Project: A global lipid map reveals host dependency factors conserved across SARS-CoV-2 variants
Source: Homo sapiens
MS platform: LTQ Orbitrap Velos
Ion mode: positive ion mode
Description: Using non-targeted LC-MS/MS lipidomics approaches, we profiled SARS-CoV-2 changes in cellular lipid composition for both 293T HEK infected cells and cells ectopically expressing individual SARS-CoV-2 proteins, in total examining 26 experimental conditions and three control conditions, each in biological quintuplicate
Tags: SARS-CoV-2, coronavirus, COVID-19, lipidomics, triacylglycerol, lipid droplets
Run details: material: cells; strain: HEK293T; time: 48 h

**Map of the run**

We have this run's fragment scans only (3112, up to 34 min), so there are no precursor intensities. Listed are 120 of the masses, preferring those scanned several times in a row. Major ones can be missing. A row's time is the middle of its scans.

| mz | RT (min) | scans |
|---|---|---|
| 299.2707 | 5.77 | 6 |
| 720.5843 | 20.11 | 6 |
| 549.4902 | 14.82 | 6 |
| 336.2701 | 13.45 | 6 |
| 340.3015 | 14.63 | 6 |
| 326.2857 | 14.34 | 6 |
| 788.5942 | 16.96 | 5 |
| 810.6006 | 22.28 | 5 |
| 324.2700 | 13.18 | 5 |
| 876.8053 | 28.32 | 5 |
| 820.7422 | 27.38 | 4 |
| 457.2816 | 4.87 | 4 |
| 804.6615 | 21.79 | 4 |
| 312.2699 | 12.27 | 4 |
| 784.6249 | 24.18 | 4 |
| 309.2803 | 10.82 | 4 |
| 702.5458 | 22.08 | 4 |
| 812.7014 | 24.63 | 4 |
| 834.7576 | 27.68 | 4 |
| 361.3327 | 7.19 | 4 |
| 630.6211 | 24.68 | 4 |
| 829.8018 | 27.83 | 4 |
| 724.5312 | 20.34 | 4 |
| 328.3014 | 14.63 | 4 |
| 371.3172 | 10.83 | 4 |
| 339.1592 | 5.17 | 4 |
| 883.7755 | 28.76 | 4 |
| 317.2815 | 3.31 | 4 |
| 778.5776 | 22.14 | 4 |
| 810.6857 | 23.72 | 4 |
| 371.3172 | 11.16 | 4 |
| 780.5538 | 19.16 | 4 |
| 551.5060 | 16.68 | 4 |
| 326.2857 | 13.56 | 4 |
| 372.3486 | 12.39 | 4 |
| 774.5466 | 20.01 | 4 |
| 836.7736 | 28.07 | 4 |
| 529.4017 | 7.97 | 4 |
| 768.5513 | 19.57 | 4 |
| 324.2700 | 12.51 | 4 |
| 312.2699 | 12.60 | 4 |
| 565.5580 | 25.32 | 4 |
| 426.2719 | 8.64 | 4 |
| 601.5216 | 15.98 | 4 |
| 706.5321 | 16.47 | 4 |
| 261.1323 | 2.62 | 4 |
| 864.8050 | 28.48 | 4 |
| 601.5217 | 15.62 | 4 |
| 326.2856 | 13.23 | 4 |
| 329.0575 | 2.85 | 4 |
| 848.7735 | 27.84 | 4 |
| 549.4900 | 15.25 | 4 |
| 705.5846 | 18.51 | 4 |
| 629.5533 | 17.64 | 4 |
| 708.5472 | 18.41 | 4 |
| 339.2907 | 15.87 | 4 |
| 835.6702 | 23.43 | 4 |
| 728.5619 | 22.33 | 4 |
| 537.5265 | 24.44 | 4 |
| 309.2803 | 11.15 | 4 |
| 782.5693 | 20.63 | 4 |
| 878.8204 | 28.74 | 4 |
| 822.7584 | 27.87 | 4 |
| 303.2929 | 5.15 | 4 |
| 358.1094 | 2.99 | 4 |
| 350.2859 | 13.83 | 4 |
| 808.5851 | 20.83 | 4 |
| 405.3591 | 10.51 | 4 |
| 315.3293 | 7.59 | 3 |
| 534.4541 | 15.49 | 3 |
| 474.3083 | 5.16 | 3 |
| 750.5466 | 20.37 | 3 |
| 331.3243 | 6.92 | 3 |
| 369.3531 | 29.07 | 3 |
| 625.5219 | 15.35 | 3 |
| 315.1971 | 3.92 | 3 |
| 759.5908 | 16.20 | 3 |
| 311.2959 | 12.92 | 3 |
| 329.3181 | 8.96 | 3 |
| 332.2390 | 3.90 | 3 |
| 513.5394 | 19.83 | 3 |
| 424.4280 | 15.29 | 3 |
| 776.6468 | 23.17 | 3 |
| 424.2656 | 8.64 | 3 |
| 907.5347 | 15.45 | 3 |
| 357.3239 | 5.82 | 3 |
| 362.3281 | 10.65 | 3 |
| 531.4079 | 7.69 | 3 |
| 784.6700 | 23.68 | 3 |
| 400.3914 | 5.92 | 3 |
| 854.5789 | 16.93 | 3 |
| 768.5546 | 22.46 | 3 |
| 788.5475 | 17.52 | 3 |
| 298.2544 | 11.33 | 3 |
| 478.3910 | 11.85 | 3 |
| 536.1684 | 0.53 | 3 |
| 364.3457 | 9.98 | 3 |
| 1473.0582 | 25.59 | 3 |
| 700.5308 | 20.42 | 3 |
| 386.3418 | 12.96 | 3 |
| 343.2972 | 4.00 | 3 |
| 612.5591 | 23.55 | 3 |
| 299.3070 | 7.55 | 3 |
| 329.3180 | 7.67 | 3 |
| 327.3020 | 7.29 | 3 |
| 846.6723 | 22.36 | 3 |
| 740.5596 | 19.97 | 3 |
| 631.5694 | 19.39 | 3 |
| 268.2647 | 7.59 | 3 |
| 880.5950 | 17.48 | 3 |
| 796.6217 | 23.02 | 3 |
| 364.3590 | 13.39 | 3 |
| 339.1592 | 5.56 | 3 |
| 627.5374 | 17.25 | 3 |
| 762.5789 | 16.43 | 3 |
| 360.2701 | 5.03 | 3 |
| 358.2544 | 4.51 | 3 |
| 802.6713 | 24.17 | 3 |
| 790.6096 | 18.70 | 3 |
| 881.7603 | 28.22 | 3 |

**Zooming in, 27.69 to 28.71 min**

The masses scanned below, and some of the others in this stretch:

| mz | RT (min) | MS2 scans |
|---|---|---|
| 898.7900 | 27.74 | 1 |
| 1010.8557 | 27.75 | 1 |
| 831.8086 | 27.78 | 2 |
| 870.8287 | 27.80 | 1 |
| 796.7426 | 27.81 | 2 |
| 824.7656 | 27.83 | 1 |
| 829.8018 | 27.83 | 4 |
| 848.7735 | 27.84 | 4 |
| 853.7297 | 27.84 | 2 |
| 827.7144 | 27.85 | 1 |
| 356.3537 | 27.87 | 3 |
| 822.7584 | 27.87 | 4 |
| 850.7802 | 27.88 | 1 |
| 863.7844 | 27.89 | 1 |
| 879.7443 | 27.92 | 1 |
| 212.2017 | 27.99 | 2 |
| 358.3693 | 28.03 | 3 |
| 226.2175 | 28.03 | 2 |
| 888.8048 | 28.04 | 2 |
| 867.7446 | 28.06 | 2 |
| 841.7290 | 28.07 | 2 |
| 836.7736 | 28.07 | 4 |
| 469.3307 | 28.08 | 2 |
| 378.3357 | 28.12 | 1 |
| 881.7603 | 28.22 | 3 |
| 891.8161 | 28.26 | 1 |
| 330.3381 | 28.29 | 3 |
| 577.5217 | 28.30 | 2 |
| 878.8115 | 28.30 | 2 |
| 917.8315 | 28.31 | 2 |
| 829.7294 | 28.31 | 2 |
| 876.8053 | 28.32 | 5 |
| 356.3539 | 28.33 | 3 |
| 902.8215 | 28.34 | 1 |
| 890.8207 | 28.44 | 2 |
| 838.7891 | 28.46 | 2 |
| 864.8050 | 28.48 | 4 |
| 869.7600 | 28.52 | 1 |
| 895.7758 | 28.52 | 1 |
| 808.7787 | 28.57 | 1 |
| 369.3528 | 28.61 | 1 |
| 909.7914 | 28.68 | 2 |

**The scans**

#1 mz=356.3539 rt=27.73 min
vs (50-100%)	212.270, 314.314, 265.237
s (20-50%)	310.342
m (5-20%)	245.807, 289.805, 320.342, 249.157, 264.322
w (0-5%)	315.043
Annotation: Best ion formula, uncertain: C22H46NO2+. Some main peaks are unassigned, so the spectrum may be mixed.

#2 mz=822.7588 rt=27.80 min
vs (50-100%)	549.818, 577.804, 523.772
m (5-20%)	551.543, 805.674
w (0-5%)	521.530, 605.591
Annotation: Best ion formula, uncertain: C51H100NO6+. This scan alone may not settle the call. Some main peaks are unassigned, so the spectrum may be mixed.

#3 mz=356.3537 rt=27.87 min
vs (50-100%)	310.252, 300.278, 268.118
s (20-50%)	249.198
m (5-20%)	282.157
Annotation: Composition C22H46NO2+; not identified further. Some main peaks are unassigned, so the spectrum may be mixed.

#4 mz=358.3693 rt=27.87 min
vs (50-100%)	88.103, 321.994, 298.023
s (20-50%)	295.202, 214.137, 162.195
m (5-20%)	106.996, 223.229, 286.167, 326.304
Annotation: Best ion formula, uncertain: C22H48NO2+.

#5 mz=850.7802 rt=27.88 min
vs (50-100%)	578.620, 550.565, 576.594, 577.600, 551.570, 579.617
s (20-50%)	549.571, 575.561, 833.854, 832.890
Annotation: Best ion formula, uncertain: C53H102NO6+. What was isolated is the M+2 isotope of that ion.

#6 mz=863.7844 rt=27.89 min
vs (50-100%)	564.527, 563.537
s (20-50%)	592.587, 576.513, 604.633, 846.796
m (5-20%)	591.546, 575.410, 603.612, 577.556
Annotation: Best ion formula, uncertain: C53H103N2O6+. This ion alone may not settle the call.

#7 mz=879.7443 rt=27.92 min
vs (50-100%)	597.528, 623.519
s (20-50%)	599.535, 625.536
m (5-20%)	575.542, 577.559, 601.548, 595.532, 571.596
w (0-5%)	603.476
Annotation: Composition C55H100NaO6+; not identified further. This scan alone may not settle the call.

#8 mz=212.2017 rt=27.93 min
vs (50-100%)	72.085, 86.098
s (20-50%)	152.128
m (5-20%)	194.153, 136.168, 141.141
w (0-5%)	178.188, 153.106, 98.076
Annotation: Best ion formula, uncertain: C13H26NO+. This scan alone may not settle the call. Some main peaks are unassigned, so the spectrum may be mixed.

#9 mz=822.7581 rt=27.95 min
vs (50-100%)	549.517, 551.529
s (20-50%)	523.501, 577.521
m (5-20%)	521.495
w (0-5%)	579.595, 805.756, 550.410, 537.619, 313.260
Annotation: Best ion formula, uncertain: C51H100NO6+. This scan alone may not settle the call.
Peaks:
577.521 = C37H69O4+
521.495 = C34H65O3+

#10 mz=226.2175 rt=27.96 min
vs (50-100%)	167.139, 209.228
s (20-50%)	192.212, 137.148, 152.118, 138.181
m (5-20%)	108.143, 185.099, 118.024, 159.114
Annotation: Composition C14H28NO+; not identified further. This scan alone may not settle the call. Some main peaks are unassigned, so the spectrum may be mixed.

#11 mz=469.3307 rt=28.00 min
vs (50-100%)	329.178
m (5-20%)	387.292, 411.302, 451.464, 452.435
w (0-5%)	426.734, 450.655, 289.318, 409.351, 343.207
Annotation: Best ion formula, uncertain: C28H46NaO4+. This scan alone may not settle the call. Some main peaks are unassigned, so the spectrum may be mixed.

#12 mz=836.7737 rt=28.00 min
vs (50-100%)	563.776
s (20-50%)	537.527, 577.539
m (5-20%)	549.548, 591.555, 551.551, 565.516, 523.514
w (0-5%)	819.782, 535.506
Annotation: Best ion formula, uncertain: C52H102NO6+. This scan alone may not settle the call.

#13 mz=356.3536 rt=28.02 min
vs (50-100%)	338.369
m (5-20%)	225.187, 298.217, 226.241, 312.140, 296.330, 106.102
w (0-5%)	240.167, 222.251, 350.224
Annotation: Composition C22H46NO2+; not identified further. Some main peaks are unassigned, so the spectrum may be mixed.

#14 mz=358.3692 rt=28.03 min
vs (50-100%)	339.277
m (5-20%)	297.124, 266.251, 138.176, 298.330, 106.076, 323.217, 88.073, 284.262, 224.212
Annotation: Best ion formula, uncertain: C22H48NO2+. Some main peaks are unassigned, so the spectrum may be mixed.

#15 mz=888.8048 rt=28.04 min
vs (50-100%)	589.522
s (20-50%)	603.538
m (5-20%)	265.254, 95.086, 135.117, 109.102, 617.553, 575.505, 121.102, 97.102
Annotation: triacylglycerol; TG 53:3; C56H102O6; [M+NH4]+.
Peaks:
617.553 = C40H73O4+
603.538 = C39H71O4+
589.522 = C38H69O4+
575.505 = C37H67O4+
265.254 = C18H33O+
135.117 = C10H15+
121.102 = C9H13+
109.102 = C8H13+
97.102 = C7H13+
95.086 = C7H11+

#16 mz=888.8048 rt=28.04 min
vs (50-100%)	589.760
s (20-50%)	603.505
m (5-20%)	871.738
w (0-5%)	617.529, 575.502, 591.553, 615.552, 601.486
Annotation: Composition C56H106NO6+; not identified further. This scan alone may not settle the call.

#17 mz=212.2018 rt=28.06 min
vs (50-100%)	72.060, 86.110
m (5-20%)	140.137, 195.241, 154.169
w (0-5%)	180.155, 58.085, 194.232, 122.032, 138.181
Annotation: Best ion formula, uncertain: C13H26NO+. Some main peaks are unassigned, so the spectrum may be mixed.

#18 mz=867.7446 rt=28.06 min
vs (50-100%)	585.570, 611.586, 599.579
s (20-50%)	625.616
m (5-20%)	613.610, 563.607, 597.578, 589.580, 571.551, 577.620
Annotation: Composition C54H100NaO6+; not identified further. This scan alone may not settle the call.

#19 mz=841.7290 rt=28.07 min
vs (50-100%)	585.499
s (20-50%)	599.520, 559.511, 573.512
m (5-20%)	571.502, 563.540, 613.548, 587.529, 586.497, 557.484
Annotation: Composition C52H98NaO6+; not identified further. This scan alone may not settle the call.

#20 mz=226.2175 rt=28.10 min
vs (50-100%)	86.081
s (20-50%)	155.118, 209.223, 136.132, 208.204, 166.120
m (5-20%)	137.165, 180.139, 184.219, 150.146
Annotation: Best ion formula, uncertain: C14H28NO+. This scan alone may not settle the call. Some main peaks are unassigned, so the spectrum may be mixed.

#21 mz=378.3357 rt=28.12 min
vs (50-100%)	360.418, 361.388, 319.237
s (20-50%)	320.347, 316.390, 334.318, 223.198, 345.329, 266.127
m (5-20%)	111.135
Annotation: Composition C22H45NNaO2+; not identified further. This ion alone may not settle the call. Some main peaks are unassigned, so the spectrum may be mixed.

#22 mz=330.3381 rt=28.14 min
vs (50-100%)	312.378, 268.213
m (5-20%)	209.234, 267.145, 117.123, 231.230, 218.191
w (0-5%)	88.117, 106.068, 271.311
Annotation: Best ion formula, uncertain: C20H44NO2+. Some main peaks are unassigned, so the spectrum may be mixed.

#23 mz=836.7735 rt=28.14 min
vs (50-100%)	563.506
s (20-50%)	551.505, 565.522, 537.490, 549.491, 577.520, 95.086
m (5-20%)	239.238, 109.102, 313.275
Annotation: Level 3: TG 49:1 | C52H98O6 | [M+NH4]+.
Peaks:
577.520 = C37H69O4+
565.522 = C36H69O4+
563.506 = C36H67O4+
551.505 = C35H67O4+
549.491 = C35H65O4+
537.490 = C34H65O4+
313.275 = C19H37O3+
239.238 = C16H31O+
109.102 = C8H13+
95.086 = C7H11+

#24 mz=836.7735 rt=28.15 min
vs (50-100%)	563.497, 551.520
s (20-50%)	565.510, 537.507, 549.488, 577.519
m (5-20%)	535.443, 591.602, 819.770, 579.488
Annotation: Composition C52H102NO6+; not identified further.

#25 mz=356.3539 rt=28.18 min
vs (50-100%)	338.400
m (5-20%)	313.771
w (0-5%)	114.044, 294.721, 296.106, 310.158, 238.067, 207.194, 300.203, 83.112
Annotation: Composition C22H46NO2+; not identified further. Some main peaks are unassigned, so the spectrum may be mixed.

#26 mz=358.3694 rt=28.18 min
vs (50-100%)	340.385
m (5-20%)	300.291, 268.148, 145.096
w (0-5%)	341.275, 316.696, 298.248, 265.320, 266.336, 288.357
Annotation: Composition C22H48NO2+; not identified further. Some main peaks are unassigned, so the spectrum may be mixed.

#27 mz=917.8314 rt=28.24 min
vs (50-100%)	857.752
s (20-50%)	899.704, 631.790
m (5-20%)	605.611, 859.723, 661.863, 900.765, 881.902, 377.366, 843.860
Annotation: Best ion formula, uncertain: C57H109N2O6+. This ion alone may not settle the call.

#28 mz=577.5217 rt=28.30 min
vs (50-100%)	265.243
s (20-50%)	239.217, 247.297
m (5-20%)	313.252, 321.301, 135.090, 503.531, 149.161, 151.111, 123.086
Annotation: Composition C37H69O4+; not identified further. This scan alone may not settle the call. Some main peaks are unassigned, so the spectrum may be mixed.

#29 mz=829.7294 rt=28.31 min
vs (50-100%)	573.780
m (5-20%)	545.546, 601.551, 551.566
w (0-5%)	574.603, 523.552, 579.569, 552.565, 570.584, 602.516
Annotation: Composition C51H98NaO6+; not identified further. This scan alone may not settle the call. Some main peaks are unassigned, so the spectrum may be mixed.

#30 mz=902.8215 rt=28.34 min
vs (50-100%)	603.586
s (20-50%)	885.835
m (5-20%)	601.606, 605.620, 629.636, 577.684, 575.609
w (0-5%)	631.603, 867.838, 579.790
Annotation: Composition C57H108NO6+; not identified further. This scan alone may not settle the call.

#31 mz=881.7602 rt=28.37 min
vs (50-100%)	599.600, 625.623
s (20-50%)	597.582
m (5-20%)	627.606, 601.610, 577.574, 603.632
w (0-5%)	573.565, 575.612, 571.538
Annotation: Ion C55H102NaO6+, likely [M+Na]+ of C55H102O6; structure open. Class: Glycerolipids. This scan alone may not settle the call.
Peaks:
627.606 = C41H80NaO2+
599.600 = C38H79O4+
597.582 = C38H77O4+
577.574 = C42H73+
573.565 = C39H73O2+

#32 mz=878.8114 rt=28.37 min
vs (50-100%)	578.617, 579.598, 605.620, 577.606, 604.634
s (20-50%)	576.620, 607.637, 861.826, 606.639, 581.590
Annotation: Best ion formula, uncertain: C55H106NO6+. What was isolated is the M+2 isotope of that ion.

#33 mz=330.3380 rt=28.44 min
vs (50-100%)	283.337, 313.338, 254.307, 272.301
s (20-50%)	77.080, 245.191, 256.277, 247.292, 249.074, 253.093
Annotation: Composition C20H44NO2+; not identified further. Some main peaks are unassigned, so the spectrum may be mixed.

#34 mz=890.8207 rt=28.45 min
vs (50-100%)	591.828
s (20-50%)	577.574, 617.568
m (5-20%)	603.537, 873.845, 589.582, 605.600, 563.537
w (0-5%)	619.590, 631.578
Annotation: Best ion formula, uncertain: C56H108NO6+. This scan alone may not settle the call. Some main peaks are unassigned, so the spectrum may be mixed.

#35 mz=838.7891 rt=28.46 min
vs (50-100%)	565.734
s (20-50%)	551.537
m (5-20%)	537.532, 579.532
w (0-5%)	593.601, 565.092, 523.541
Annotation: Best ion formula, uncertain: C52H104NO6+.

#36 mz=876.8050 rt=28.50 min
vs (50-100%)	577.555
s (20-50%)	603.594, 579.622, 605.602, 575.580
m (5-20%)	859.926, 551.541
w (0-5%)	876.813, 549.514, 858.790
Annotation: Best ion formula, uncertain: C55H106NO6+.

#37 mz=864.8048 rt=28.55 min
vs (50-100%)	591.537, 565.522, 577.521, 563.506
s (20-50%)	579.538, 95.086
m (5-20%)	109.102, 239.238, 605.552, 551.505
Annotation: [M+NH4]+ of TG 51:1, C54H102O6 (rule-based lipid annotation). Only the total of carbons and double bonds is known.
Peaks:
605.552 = C39H73O4+
591.537 = C38H71O4+
579.538 = C37H71O4+
577.521 = C37H69O4+
565.522 = C36H69O4+
563.506 = C36H67O4+
551.505 = C35H67O4+
239.238 = C16H31O+
109.102 = C8H13+
95.086 = C7H11+

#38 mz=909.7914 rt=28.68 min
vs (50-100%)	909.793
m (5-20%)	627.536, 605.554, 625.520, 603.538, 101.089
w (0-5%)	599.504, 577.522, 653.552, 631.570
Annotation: Ion C57H106NaO6+, likely [M+Na]+ of C57H106O6; structure open. Class: Glycerolipids.
Peaks:
909.793 = precursor
653.552 = C41H74NaO4+
631.570 = C41H75O4+
625.520 = C39H70NaO4+
605.554 = C39H73O4+
603.538 = C39H71O4+
577.522 = C37H69O4+

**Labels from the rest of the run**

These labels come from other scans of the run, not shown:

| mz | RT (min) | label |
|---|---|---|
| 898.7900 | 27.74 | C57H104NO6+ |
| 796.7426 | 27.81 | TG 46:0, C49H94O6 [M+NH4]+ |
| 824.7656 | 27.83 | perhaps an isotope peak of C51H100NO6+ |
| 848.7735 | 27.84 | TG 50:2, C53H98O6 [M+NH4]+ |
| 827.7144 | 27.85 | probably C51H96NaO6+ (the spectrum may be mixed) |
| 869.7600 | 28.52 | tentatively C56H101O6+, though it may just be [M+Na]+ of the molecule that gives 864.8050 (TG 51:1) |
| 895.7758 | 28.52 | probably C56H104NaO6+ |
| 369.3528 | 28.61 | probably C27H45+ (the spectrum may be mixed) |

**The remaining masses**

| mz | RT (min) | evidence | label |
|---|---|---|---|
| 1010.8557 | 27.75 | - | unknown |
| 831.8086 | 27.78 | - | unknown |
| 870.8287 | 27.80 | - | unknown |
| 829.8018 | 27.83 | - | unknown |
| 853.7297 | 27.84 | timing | probably [M+Na]+ of the molecule that gives 848.7735 (TG 50:2) |
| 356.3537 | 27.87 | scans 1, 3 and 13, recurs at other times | tentatively C22H46NO2+ (the spectrum may be mixed) (perhaps background, or a peak's tail) |
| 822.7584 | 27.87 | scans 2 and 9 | tentatively C51H100NO6+ (the spectrum may be mixed) |
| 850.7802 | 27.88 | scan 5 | perhaps an isotope peak of C53H102NO6+ |
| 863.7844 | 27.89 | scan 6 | tentatively C53H103N2O6+ |
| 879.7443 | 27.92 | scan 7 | probably C55H100NaO6+ |
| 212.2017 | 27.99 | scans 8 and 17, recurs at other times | tentatively C13H26NO+ (the spectrum may be mixed) (perhaps background, or a peak's tail) |
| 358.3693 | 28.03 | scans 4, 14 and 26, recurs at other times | tentatively C22H48NO2+ (perhaps background, or a peak's tail) |
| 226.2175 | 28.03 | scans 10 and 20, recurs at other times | probably C14H28NO+ (the spectrum may be mixed) (perhaps background, or a peak's tail) |
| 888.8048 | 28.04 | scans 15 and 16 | TG 53:3, C56H102O6 [M+NH4]+ |
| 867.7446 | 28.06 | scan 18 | probably C54H100NaO6+ |
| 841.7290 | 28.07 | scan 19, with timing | probably [M+Na]+ of the molecule that gives 836.7736 (TG 49:1) |
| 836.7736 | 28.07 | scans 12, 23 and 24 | TG 49:1, C52H98O6 [M+NH4]+ |
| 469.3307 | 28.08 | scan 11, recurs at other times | tentatively C28H46NaO4+ (the spectrum may be mixed) (perhaps background, or a peak's tail) |
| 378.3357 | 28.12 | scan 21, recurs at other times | probably C22H45NNaO2+ (the spectrum may be mixed) (perhaps background, or a peak's tail) |
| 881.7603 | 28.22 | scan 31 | probably C55H102O6 [M+Na]+ |
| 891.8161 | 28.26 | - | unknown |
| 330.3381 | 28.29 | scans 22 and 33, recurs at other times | tentatively C20H44NO2+ (the spectrum may be mixed) (perhaps background, or a peak's tail) |
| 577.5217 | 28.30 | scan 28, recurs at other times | probably C37H69O4+ (the spectrum may be mixed) (perhaps background, or a peak's tail) |
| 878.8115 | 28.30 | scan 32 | perhaps an isotope peak of C55H106NO6+ |
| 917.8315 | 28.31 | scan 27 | tentatively C57H109N2O6+ |
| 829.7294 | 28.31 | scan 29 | probably C51H98NaO6+ (the spectrum may be mixed) |
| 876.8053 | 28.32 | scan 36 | tentatively C55H106NO6+ |
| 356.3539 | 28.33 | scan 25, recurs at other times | probably C22H46NO2+ (the spectrum may be mixed) (perhaps background, or a peak's tail) |
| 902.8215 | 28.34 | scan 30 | probably C57H108NO6+ |
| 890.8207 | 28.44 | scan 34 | tentatively C56H108NO6+ (the spectrum may be mixed) |
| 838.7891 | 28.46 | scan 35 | tentatively C52H104NO6+ |
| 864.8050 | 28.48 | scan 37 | TG 51:1, C54H102O6 [M+NH4]+ |
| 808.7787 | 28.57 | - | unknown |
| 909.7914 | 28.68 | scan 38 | probably C57H106O6 [M+Na]+ |

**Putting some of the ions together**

- At 27.84 min, 2 masses probably come from one molecule, TG 50:2 (C53H98O6): 848.7735 [M+NH4]+ and 853.7297 [M+Na]+.
- At 28.07 min, 2 masses probably come from one molecule, TG 49:1 (C52H98O6): 836.7736 [M+NH4]+ and 841.7290 [M+Na]+.